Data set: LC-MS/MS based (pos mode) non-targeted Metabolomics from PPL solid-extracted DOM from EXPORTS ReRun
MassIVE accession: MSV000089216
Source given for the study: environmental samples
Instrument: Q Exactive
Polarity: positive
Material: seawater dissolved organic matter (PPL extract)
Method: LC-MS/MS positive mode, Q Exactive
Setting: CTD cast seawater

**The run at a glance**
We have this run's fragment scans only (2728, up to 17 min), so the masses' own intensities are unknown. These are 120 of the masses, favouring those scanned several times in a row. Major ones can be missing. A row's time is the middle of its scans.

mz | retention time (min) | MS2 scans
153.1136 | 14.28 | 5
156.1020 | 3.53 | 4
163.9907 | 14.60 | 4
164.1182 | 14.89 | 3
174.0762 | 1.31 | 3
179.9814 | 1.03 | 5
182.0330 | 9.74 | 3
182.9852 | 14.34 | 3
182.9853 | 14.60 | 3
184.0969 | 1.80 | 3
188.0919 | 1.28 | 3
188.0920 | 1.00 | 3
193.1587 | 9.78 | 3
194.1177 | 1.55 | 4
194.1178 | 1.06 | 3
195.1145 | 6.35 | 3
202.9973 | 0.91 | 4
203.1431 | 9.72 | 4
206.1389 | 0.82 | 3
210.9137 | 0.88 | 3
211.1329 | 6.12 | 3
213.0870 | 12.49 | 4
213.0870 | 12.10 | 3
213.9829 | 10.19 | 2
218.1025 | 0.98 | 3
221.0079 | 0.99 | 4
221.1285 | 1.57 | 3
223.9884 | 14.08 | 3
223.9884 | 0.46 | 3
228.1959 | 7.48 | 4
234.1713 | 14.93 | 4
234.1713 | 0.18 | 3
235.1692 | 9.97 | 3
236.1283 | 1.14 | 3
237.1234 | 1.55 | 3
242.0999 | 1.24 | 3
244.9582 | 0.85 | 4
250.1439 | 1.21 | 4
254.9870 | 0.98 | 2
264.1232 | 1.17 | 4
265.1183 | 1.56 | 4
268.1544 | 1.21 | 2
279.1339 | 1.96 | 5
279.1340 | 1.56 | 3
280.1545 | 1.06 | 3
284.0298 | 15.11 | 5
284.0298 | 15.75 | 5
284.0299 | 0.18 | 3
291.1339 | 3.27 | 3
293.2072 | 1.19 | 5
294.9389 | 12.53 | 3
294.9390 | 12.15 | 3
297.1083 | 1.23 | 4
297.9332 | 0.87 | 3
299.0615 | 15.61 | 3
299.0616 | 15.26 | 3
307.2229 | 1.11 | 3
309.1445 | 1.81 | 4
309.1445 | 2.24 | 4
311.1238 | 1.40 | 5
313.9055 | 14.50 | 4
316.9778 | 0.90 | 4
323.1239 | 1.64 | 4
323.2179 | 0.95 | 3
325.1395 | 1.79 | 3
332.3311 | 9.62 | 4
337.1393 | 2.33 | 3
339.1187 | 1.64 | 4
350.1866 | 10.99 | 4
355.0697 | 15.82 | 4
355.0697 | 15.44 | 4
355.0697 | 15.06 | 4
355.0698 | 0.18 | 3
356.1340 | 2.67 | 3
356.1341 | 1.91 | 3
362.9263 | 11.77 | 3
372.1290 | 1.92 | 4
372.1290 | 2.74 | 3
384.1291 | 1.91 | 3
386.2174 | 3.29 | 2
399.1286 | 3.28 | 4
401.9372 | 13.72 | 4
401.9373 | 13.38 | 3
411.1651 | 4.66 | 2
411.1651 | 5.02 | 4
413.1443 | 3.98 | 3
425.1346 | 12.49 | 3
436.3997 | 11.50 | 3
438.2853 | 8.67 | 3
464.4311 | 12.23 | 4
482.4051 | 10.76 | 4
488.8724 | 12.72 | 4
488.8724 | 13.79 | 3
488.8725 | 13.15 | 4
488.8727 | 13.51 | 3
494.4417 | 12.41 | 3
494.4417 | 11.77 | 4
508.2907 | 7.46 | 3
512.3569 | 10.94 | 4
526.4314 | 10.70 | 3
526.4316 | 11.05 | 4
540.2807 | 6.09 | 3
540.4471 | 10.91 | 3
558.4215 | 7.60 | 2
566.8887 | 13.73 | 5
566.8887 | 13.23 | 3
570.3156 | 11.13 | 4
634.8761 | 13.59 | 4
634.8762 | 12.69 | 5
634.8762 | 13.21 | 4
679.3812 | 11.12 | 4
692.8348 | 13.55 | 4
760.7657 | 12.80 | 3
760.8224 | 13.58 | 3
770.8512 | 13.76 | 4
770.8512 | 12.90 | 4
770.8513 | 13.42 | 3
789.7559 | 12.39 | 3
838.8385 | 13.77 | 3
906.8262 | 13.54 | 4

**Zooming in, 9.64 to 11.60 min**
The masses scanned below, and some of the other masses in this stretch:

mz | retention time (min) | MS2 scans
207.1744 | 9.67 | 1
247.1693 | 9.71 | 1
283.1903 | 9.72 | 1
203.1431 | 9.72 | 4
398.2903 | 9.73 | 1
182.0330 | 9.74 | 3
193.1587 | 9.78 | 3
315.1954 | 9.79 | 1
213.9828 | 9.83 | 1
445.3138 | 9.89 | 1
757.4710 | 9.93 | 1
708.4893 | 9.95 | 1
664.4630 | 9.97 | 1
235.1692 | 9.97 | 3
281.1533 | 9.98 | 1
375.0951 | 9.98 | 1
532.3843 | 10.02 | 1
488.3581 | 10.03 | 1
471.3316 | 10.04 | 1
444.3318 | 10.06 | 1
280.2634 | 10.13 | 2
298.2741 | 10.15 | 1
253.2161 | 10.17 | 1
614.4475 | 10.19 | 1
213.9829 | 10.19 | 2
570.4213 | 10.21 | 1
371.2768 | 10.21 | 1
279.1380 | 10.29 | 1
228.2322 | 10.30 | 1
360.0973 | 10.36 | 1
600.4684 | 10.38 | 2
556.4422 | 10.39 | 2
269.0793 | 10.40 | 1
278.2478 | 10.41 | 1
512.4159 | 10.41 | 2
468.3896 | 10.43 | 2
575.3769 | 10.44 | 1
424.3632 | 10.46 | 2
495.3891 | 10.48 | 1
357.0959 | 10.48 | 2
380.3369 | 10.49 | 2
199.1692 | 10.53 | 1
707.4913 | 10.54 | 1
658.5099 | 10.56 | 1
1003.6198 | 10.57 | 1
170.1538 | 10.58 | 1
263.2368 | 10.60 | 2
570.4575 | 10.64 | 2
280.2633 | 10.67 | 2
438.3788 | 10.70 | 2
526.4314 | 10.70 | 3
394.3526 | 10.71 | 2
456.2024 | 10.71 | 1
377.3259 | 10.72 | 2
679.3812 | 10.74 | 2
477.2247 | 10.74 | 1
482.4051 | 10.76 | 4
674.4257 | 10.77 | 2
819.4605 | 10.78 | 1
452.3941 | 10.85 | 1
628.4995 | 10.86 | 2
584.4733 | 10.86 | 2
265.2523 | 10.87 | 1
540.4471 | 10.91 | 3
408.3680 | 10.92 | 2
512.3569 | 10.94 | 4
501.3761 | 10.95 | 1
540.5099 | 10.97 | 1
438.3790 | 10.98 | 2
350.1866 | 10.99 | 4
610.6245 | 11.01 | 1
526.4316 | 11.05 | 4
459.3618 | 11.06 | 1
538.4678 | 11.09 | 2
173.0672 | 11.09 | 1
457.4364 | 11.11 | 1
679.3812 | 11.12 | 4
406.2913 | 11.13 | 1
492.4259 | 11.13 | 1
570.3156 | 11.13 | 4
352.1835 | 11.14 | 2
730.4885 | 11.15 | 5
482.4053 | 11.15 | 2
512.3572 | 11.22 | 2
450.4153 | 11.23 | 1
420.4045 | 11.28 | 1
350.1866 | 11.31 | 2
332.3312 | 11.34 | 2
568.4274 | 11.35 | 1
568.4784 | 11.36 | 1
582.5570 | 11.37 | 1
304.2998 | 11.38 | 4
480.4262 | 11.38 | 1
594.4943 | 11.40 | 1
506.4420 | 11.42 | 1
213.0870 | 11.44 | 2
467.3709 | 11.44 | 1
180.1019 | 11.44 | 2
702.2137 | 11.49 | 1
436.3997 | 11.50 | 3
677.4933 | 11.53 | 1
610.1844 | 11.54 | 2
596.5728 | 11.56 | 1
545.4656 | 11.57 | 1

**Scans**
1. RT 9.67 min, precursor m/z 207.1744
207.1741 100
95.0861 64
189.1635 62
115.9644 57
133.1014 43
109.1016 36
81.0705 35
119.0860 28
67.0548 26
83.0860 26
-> Ion formula C14H23O+; adduct and structure open. Estimated probability 1.00.
Peak assignments: 207.1741: precursor; 189.1635: C14H21+ (H2O lost); 133.1014: C10H13+ (C4H10O lost); 119.0860: C9H11+ (C5H12O lost); 109.1016: C8H13+ (C6H10O lost); 95.0861: C7H11+ (C7H12O lost); 83.0860: C6H11+ (C8H12O lost); 81.0705: C6H9+ (C8H14O lost); 67.0548: C5H7+ (C9H16O lost)

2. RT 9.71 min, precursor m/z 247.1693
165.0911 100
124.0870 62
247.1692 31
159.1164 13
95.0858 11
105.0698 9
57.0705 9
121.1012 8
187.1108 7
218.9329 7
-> Ion formula C16H23O2+; adduct and structure open. Estimated probability 0.99.
Peak assignments: 247.1692: precursor; 165.0911: C10H13O2+ (C6H10 lost); 159.1164: C12H15+ (C4H8O2 lost); 121.1012: C9H13+ (C7H10O2 lost); 105.0698: C8H9+ (C8H14O2 lost); 95.0858: C7H11+ (C9H12O2 lost); 57.0705: C4H9+ (C12H14O2 lost)

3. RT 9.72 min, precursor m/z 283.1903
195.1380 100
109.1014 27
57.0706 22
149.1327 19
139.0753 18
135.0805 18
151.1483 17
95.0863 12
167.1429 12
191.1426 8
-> Likely formula C16H26O4 ([M+H]+, ion C16H27O4+). Estimated probability 0.94.
Peak assignments: 195.1380: C12H19O2+ (C4H8O2 lost); 167.1429: C11H19O+ (C5H8O3 lost); 151.1483: C11H19+ (C5H8O4 lost); 149.1327: C11H17+ (C5H10O4 lost); 139.0753: C8H11O2+ (C8H16O2 lost); 135.0805: C9H11O+ (C7H16O3 lost); 109.1014: C8H13+ (C8H14O4 lost); 95.0863: C7H11+ (C9H16O4 lost); 57.0706: C4H9+

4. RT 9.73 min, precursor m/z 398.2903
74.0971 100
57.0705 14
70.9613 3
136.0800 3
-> Ion formula C22H40NO5+; adduct and structure open. Estimated probability 0.98.
Chance of each structure for C22H39NO5 [M+H]+: CC(C)CC(CC=C1CC(CO)(CN(O)C(=O)C(C)(C)C)OC1=O)CC(C)C (0.10); other (0.90)
Peak assignments: 74.0971: C4H12N+; 57.0705: C4H9+

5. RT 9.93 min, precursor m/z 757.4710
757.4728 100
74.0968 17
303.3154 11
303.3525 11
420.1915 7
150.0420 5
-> Ion formula C38H70NaO13+; adduct and structure open. This ion alone may not settle the call.

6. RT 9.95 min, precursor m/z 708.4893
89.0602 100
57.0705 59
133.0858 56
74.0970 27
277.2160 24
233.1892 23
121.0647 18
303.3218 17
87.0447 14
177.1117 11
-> Ion formula C36H70NO12+; adduct and structure open. Estimated probability 0.99.
Peak assignments: 277.2160: C18H29O2+; 177.1117: C8H17O4+; 133.0858: C6H13O3+; 121.0647: C8H9O+; 89.0602: C4H9O2+; 87.0447: C4H7O2+; 57.0705: C4H9+

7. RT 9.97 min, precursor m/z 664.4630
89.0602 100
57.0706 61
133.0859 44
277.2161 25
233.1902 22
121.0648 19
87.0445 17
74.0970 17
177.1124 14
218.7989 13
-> Likely formula C34H62O11 ([M+NH4]+, ion C34H66NO11+). Estimated probability 0.97.
Chance of each structure for C34H62O11 [M+NH4]+: Oxtoxynol-10, CC(C)(C)CC(C)(C)c1ccc(OCCOCCOCCOCCOCCOCCOCCOCCOCCOCCO)cc1 (0.48); CCCCCCCCc1ccc(OCCOCCOCCOCCOCCOCCOCCOCCOCCOCCO)cc1 (0.10); other (0.42)
Peak assignments: 277.2161: C18H29O2+; 233.1902: C16H25O+; 177.1124: C8H17O4+; 133.0859: C6H13O3+; 121.0648: C8H9O+; 89.0602: C4H9O2+; 87.0445: C4H7O2+; 57.0706: C4H9+

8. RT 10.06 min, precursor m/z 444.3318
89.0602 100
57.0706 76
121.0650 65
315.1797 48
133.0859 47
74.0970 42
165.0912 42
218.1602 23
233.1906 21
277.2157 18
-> Ion formula C24H46NO6+; adduct and structure open. Estimated probability 1.00. Likely class: Benzene and substituted derivatives.
Peak assignments: 233.1906: C16H25O+; 165.0912: C10H13O2+; 121.0650: C8H9O+; 57.0706: C4H9+

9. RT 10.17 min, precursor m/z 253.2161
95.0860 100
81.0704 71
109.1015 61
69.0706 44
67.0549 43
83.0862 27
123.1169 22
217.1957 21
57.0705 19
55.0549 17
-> Ion formula C16H29O2+; adduct and structure open. Estimated probability 1.00.
Peak assignments: 217.1957: C16H25+ (2 H2O lost); 123.1169: C9H15+ (C7H14O2 lost); 109.1015: C8H13+ (C8H16O2 lost); 95.0860: C7H11+ (C9H18O2 lost); 83.0862: C6H11+ (C10H18O2 lost); 81.0704: C6H9+ (C10H20O2 lost); 69.0706: C5H9+ (C11H20O2 lost); 67.0549: C5H7+ (C11H22O2 lost); 57.0705: C4H9+ (C12H20O2 lost); 55.0549: C4H7+ (C12H22O2 lost)

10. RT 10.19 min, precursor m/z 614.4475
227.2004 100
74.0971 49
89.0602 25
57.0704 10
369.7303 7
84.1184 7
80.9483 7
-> Ion formula C30H64NO11+; adduct and structure open. Estimated probability 1.00. Likely class: Fatty Acyls.
Peak assignments: 227.2004: C14H27O2+; 89.0602: C4H9O2+; 57.0704: C4H9+

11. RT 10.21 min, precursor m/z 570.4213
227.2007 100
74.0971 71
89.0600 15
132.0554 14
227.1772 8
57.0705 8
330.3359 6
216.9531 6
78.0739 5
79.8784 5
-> Ion formula C28H60NO10+; adduct and structure open. Estimated probability 0.99. Likely class: Fatty Acyls.
Peak assignments: 227.2007: C14H27O2+; 89.0600: C4H9O2+; 57.0705: C4H9+

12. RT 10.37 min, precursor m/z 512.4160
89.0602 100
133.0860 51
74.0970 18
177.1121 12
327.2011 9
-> Tentatively Dodecylheptaglycol, CCCCCCCCCCCCOCCOCCOCCOCCOCCOCCOCCO or a related isomer (C26H54O8, [M+NH4]+). Estimated probability 0.57. Likely class: Organooxygen compounds.
Peak assignments: 177.1121: C8H17O4+; 133.0860: C6H13O3+; 89.0602: C4H9O2+

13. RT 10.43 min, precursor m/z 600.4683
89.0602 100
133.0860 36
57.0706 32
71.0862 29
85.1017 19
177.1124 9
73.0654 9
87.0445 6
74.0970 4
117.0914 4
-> Level 2: Polidocanol | C30H62O10 | [M+NH4]+ | CCCCCCCCCCCCOCCOCCOCCOCCOCCOCCOCCOCCOCCO Chain isomers are possible.
Peak assignments: 177.1124: C8H17O4+; 133.0860: C6H13O3+; 117.0914: C6H13O2+; 89.0602: C4H9O2+; 87.0445: C4H7O2+; 85.1017: C6H13+; 73.0654: C4H9O+; 71.0862: C5H11+; 57.0706: C4H9+

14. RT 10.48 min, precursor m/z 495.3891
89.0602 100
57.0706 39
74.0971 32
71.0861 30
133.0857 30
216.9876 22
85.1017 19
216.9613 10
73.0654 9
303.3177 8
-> Elutes with scan 12, and the two masses fit one molecule, C26H54O8, as [M+NH4]+ there and [M+H]+ here. The ion is then C26H55O8+.
Chance of each structure for C26H54O8 [M+H]+: Dodecylheptaglycol, CCCCCCCCCCCCOCCOCCOCCOCCOCCOCCOCCO (0.48); other (0.52)
Peak assignments: 133.0857: C6H13O3+; 89.0602: C4H9O2+; 85.1017: C6H13+; 73.0654: C4H9O+; 71.0861: C5H11+; 57.0706: C4H9+

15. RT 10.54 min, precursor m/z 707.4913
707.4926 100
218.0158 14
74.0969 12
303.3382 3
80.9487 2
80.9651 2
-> Best ion formula, uncertain: C35H72NaO12+. This ion alone may not settle the call.

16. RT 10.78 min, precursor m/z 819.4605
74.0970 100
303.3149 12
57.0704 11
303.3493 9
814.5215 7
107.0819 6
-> By mass alone: 107.0819 C3H11N2O2+, 74.0970 C4H12N+, 57.0704 C4H9+. No formula scored well. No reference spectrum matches.

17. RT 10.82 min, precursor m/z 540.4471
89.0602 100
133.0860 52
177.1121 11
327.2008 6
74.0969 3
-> Tentatively CCCCCCCCCCCCCCOCCOCCOCCOCCOCCOCCOCCO or a related isomer (C28H58O8, [M+NH4]+). Estimated probability 0.60. Likely class: Organooxygen compounds.

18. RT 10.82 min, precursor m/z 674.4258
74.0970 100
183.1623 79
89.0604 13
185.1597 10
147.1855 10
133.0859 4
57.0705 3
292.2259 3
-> By mass alone: 89.0604 C4H9O2+, 74.0970 C4H12N+. Ranked ion formulas (unconfirmed): C38H60NO9+, score 0.47. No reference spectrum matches.

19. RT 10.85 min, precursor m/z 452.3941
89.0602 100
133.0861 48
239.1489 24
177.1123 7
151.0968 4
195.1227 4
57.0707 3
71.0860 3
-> [M+NH4]+ of C24H50O6; probably CCCCCCCCCCCCCCOCCOCCOCCOCCOCCO or a near isomer. Estimated probability 0.75. Likely class: Organooxygen compounds.
Peak assignments: 239.1489: C10H23O6+

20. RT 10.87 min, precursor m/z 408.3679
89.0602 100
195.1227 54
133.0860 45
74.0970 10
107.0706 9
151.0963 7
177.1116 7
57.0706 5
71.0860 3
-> Tentatively 2-[2-[2-(2-tetradecoxyethoxy)ethoxy]ethoxy]ethanol, CCCCCCCCCCCCCCOCCOCCOCCOCCO or a related isomer (C22H46O5, [M+NH4]+). Estimated probability 0.65. Likely class: Organooxygen compounds.
Peak assignments: 195.1227: C8H19O5+; 151.0963: C6H15O4+; 107.0706: C4H11O3+; 57.0706: C4H9+

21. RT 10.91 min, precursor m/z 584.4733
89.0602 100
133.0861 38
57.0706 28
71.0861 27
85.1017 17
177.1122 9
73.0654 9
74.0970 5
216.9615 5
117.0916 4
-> Tentatively CCCCCCCCCCCCCCOCCOCCOCCOCCOCCOCCOCCOCCO or a related isomer (C30H62O9, [M+NH4]+). Estimated probability 0.61. Likely class: Organooxygen compounds.
Peak assignments: 177.1122: C8H17O4+; 133.0861: C6H13O3+; 89.0602: C4H9O2+; 85.1017: C6H13+; 73.0654: C4H9O+; 71.0861: C5H11+; 57.0706: C4H9+

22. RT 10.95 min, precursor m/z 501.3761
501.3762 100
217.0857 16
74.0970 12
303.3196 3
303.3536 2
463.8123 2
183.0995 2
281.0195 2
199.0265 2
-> Ion formula C26H54NaO7+; adduct and structure open. This ion alone may not settle the call.

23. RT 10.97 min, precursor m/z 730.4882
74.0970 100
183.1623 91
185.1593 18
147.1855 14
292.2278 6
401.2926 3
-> By mass alone: 74.0970 C4H12N+. Ranked ion formulas (unconfirmed): C42H68NO9+, score 0.36. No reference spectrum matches.

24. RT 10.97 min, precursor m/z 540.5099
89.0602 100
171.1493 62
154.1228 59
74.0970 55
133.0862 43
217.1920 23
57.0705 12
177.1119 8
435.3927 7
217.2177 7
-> By mass alone: 171.1493 C9H19N2O+, 154.1228 C9H16NO+, 133.0862 C6H13O3+, 89.0602 C4H9O2+, 74.0970 C4H12N+, 57.0705 C4H9+. Often a marker: 133.0862 (polyethylene glycol unit), 89.0602 (polyethylene glycol unit); isomers are possible. No formula scored well. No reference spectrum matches.

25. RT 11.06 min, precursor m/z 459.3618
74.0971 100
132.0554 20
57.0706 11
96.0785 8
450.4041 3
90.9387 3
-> By mass alone: 74.0971 C4H12N+. Ranked ion formulas (unconfirmed): C25H51N2O3S+, score 0.16. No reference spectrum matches.

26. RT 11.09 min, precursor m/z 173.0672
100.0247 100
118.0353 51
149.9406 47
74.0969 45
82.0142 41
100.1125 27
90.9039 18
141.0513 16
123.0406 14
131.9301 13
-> No formula scored well. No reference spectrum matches.

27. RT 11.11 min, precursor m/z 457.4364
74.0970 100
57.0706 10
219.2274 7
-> By mass alone: 74.0970 C4H12N+. Ranked ion formulas (unconfirmed): C27H57N2O3+, score 0.41. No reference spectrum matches.

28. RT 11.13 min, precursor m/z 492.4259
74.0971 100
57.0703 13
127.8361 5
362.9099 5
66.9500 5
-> Best ion formula, uncertain: C27H58NO6+. Estimated probability 0.52.
Chance of each structure for C27H54O6 [M+NH4]+: dodecyl 2-dodecoxy-3,3,3-trihydroxypropanoate, CCCCCCCCCCCCOC(=O)C(OCCCCCCCCCCCC)C(O)(O)O (0.10); other (0.90)
Peak assignments: 74.0971: C4H12N+; 57.0703: C4H9+

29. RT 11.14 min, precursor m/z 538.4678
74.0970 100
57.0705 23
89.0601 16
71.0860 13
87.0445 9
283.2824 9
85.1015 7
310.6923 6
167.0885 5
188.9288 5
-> Best ion formula, uncertain: C29H64NO7+. Estimated probability 0.80.
Peak assignments: 87.0445: C4H7O2+; 85.1015: C6H13+; 71.0860: C5H11+; 57.0705: C4H9+

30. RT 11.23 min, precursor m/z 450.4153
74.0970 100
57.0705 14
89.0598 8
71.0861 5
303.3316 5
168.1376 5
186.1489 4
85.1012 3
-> By mass alone: 89.0598 C4H9O2+, 74.0970 C4H12N+, 71.0861 C5H11+, 57.0705 C4H9+. No formula scored well. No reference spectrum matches.

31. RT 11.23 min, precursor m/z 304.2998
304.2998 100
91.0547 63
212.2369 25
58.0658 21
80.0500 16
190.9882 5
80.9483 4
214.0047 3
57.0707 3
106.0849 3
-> Tentatively Benzododecinium, CCCCCCCCCCCC[N+](C)(C)Cc1ccccc1 or a related isomer (C21H38N, [M]+). Estimated probability 0.69.
Peak assignments: 304.2998: precursor; 212.2369: C14H30N+ (C7H8 lost); 91.0547: C7H7+; 80.0500: C5H6N+; 58.0658: C3H8N+; 57.0707: C4H9+

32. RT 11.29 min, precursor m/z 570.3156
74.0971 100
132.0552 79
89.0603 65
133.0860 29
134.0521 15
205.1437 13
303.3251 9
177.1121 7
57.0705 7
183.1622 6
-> By mass alone: 133.0860 C6H13O3+, 89.0603 C4H9O2+, 74.0971 C4H12N+, 57.0705 C4H9+. Often a marker: 133.0860 (polyethylene glycol unit), 89.0603 (polyethylene glycol unit); isomers are possible. Ranked ion formulas (unconfirmed): C27H50NNaO8P+, score 0.47. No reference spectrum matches.

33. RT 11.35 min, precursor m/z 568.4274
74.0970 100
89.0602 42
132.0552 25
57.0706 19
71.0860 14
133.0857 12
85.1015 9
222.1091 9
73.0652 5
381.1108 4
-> By mass alone: 89.0602 C4H9O2+, 85.1015 C6H13+, 74.0970 C4H12N+, 71.0860 C5H11+. Often a marker: 89.0602 (polyethylene glycol unit); isomers are possible. No formula scored well. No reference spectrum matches.

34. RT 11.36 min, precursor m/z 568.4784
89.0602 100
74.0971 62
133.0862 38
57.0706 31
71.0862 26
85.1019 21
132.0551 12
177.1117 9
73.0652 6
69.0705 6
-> Ion formula C30H66NO8+; adduct and structure open. Estimated probability 1.00. Likely class: Organooxygen compounds.
Peak assignments: 85.1019: C6H13+; 73.0652: C4H9O+; 71.0862: C5H11+; 69.0705: C5H9+; 57.0706: C4H9+

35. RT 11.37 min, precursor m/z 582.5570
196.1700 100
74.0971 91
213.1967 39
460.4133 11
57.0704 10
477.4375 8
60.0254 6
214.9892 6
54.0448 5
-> By mass alone: 74.0971 C4H12N+, 57.0704 C4H9+. Ranked ion formulas (unconfirmed): C35H72N3O3+, score 0.28. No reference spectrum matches.

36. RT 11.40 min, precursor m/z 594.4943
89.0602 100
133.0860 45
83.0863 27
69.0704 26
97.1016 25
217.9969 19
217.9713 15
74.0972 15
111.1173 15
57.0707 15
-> Tentatively CCCCCCCCC=CCCCCCCCCOCCOCCOCCOCCOCCOCCOCCO or a related isomer (C32H64O8, [M+NH4]+). Estimated probability 0.58. Likely class: Organooxygen compounds.
Peak assignments: 111.1173: C8H15+; 97.1016: C7H13+; 83.0863: C6H11+; 69.0704: C5H9+; 57.0707: C4H9+

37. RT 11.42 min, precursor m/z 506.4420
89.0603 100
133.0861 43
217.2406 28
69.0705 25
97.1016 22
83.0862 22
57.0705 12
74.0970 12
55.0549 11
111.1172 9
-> Tentatively CCCCCCCCC=CCCCCCCCCOCCOCCOCCOCCOCCO or a related isomer (C28H56O6, [M+NH4]+). Estimated probability 0.60. Likely class: Organooxygen compounds.
Peak assignments: 111.1172: C8H15+; 97.1016: C7H13+; 83.0862: C6H11+; 69.0705: C5H9+; 57.0705: C4H9+; 55.0549: C4H7+

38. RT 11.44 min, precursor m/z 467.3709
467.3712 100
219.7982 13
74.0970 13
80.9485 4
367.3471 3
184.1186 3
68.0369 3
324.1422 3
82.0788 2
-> Ion formula C26H52NaO5+; adduct and structure open. This ion alone may not settle the call.

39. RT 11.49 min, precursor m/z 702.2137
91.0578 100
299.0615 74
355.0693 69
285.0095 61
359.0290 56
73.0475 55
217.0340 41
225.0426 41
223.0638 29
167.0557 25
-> Reads as siloxane background ion. Estimated probability 0.95.

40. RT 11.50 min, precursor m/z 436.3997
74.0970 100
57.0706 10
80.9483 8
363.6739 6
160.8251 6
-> Ion formula C24H54NO5+; adduct and structure open. Estimated probability 0.97. Likely class: Organooxygen compounds. A better scan would help confirm this.
Peak assignments: 57.0706: C4H9+

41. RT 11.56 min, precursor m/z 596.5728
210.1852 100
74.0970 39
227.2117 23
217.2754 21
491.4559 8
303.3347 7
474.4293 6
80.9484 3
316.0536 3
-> By mass alone: 74.0970 C4H12N+. Ranked ion formulas (unconfirmed): C36H74N3O3+, score 0.09. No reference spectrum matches.

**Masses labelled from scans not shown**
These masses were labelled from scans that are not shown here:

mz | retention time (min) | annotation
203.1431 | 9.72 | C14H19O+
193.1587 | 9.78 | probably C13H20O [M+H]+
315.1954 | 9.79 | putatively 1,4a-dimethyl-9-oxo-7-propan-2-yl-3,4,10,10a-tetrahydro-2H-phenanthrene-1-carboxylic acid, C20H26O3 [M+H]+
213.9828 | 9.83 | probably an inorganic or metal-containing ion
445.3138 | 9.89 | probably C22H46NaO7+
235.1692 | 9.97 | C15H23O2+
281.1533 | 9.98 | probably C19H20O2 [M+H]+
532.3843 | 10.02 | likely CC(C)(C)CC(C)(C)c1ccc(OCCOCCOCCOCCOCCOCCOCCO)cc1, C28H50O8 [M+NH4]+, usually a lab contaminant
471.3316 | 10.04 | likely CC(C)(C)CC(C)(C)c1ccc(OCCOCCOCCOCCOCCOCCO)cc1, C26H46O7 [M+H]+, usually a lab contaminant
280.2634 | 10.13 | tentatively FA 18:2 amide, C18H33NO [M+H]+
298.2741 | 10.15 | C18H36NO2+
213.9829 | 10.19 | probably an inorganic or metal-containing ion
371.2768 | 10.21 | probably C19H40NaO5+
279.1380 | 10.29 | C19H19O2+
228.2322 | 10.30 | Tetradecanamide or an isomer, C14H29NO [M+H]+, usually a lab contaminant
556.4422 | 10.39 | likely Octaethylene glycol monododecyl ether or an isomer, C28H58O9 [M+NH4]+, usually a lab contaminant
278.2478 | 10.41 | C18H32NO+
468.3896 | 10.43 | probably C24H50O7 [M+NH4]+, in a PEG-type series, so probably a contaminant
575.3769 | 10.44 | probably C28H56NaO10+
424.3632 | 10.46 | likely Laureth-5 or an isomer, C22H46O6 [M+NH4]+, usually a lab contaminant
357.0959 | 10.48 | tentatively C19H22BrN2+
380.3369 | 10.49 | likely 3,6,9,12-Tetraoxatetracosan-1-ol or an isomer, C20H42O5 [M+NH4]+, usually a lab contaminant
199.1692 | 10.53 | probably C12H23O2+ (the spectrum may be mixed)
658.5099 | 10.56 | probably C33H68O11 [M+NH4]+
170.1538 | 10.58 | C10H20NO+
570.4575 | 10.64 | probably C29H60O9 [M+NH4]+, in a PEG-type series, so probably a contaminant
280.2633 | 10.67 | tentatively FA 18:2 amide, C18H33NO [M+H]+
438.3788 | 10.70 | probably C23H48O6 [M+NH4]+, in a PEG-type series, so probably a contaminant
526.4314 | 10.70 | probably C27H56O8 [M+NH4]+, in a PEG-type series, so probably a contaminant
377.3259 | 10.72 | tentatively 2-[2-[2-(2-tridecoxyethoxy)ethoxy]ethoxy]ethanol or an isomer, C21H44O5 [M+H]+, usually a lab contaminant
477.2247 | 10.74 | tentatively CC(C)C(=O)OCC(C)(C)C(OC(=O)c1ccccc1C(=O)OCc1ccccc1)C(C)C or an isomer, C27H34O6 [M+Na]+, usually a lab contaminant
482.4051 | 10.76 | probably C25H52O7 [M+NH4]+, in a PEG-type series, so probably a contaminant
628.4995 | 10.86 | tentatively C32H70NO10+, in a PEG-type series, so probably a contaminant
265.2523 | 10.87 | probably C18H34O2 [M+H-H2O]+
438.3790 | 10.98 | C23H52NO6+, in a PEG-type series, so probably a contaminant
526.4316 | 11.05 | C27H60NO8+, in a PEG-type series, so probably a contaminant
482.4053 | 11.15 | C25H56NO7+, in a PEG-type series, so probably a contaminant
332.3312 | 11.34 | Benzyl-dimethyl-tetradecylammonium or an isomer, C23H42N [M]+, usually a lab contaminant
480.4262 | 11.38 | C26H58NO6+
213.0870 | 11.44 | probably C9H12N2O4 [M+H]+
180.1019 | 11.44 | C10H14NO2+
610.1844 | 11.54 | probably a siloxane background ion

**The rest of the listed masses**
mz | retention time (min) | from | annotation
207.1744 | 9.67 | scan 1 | C14H23O+
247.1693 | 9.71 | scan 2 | C16H23O2+
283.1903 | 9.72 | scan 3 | probably C16H26O4 [M+H]+
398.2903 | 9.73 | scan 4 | C22H40NO5+
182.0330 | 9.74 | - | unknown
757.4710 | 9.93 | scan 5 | probably C38H70NaO13+
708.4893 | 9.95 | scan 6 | C36H70NO12+
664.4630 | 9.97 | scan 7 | probably C34H62O11 [M+NH4]+
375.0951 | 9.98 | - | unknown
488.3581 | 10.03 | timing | probably [M+NH4]+ of the molecule that gives 471.3316 (C26H46O7), usually a lab contaminant
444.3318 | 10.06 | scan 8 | C24H46NO6+
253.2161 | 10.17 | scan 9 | C16H29O2+
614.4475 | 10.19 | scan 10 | C30H64NO11+
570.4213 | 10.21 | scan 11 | C28H60NO10+
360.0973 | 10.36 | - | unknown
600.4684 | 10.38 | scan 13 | putatively Polidocanol or an isomer, C30H62O10 [M+NH4]+, usually a lab contaminant
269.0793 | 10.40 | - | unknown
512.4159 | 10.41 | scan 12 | tentatively Dodecylheptaglycol or an isomer, C26H54O8 [M+NH4]+, usually a lab contaminant
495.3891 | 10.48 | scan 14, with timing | probably [M+H]+ of the molecule that gives 512.4159 (tentatively Dodecylheptaglycol or an isomer), usually a lab contaminant
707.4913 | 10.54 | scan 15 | tentatively C35H72NaO12+
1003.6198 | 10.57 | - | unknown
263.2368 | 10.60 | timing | probably [M+H-NH3]+ of the molecule that gives 280.2633 (tentatively FA 18:2 amide)
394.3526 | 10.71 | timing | probably [M+NH4]+ of the molecule that gives 377.3259 (C21H44O5), usually a lab contaminant
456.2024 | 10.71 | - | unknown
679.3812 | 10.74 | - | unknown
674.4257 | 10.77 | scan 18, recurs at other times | unknown (perhaps background, or a peak's tail)
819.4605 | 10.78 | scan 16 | unknown
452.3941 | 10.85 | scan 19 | likely CCCCCCCCCCCCCCOCCOCCOCCOCCOCCO or an isomer, C24H50O6 [M+NH4]+, usually a lab contaminant
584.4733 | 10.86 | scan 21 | tentatively CCCCCCCCCCCCCCOCCOCCOCCOCCOCCOCCOCCOCCO or an isomer, C30H62O9 [M+NH4]+, usually a lab contaminant
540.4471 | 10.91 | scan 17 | tentatively CCCCCCCCCCCCCCOCCOCCOCCOCCOCCOCCOCCO or an isomer, C28H58O8 [M+NH4]+, usually a lab contaminant
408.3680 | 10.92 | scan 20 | tentatively 2-[2-[2-(2-tetradecoxyethoxy)ethoxy]ethoxy]ethanol or an isomer, C22H46O5 [M+NH4]+, usually a lab contaminant
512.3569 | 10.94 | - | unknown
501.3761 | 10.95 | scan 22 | probably C26H54NaO7+
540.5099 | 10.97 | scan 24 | unknown
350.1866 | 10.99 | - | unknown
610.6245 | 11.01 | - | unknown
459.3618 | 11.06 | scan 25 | unknown
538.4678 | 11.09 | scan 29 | tentatively C29H64NO7+
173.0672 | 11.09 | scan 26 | unknown
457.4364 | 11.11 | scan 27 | unknown
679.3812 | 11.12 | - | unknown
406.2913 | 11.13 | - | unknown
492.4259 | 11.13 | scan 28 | tentatively C27H58NO6+
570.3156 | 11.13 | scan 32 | unknown
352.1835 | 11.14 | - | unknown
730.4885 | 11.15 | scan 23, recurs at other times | unknown (perhaps background, or a peak's tail)
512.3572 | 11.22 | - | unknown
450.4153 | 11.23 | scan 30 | unknown
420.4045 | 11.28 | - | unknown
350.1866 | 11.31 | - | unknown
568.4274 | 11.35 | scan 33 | unknown
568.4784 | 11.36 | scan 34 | C30H66NO8+
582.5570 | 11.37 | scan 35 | unknown
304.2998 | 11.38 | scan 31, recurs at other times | tentatively Benzododecinium or an isomer, C21H38N [M]+, usually a lab contaminant (perhaps background, or a peak's tail)
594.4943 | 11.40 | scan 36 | tentatively CCCCCCCCC=CCCCCCCCCOCCOCCOCCOCCOCCOCCOCCO or an isomer, C32H64O8 [M+NH4]+, usually a lab contaminant
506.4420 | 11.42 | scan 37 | tentatively CCCCCCCCC=CCCCCCCCCOCCOCCOCCOCCOCCO or an isomer, C28H56O6 [M+NH4]+, usually a lab contaminant
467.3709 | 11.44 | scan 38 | probably C26H52NaO5+
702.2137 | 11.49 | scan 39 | probably a siloxane background ion
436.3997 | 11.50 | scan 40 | probably C24H54NO5+
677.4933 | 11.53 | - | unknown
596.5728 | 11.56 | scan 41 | unknown
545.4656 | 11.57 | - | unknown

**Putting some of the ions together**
- At 10.04 min, 2 masses probably come from one molecule, likely CC(C)(C)CC(C)(C)c1ccc(OCCOCCOCCOCCOCCOCCO)cc1 (C26H46O7), usually a lab contaminant: 471.3316 [M+H]+ and 488.3581 [M+NH4]+.
- At 10.41 min, 2 masses probably come from one molecule, tentatively Dodecylheptaglycol or an isomer (C26H54O8), usually a lab contaminant: 512.4159 [M+NH4]+ and 495.3891 [M+H]+.
- At 10.67 min, 2 masses probably come from one molecule, tentatively FA 18:2 amide (C18H33NO): 280.2633 [M+H]+ and 263.2368 [M+H-NH3]+.
- At 10.72 min, 2 masses probably come from one molecule, tentatively 2-[2-[2-(2-tridecoxyethoxy)ethoxy]ethoxy]ethanol or an isomer (C21H44O5), usually a lab contaminant: 377.3259 [M+H]+ and 394.3526 [M+NH4]+.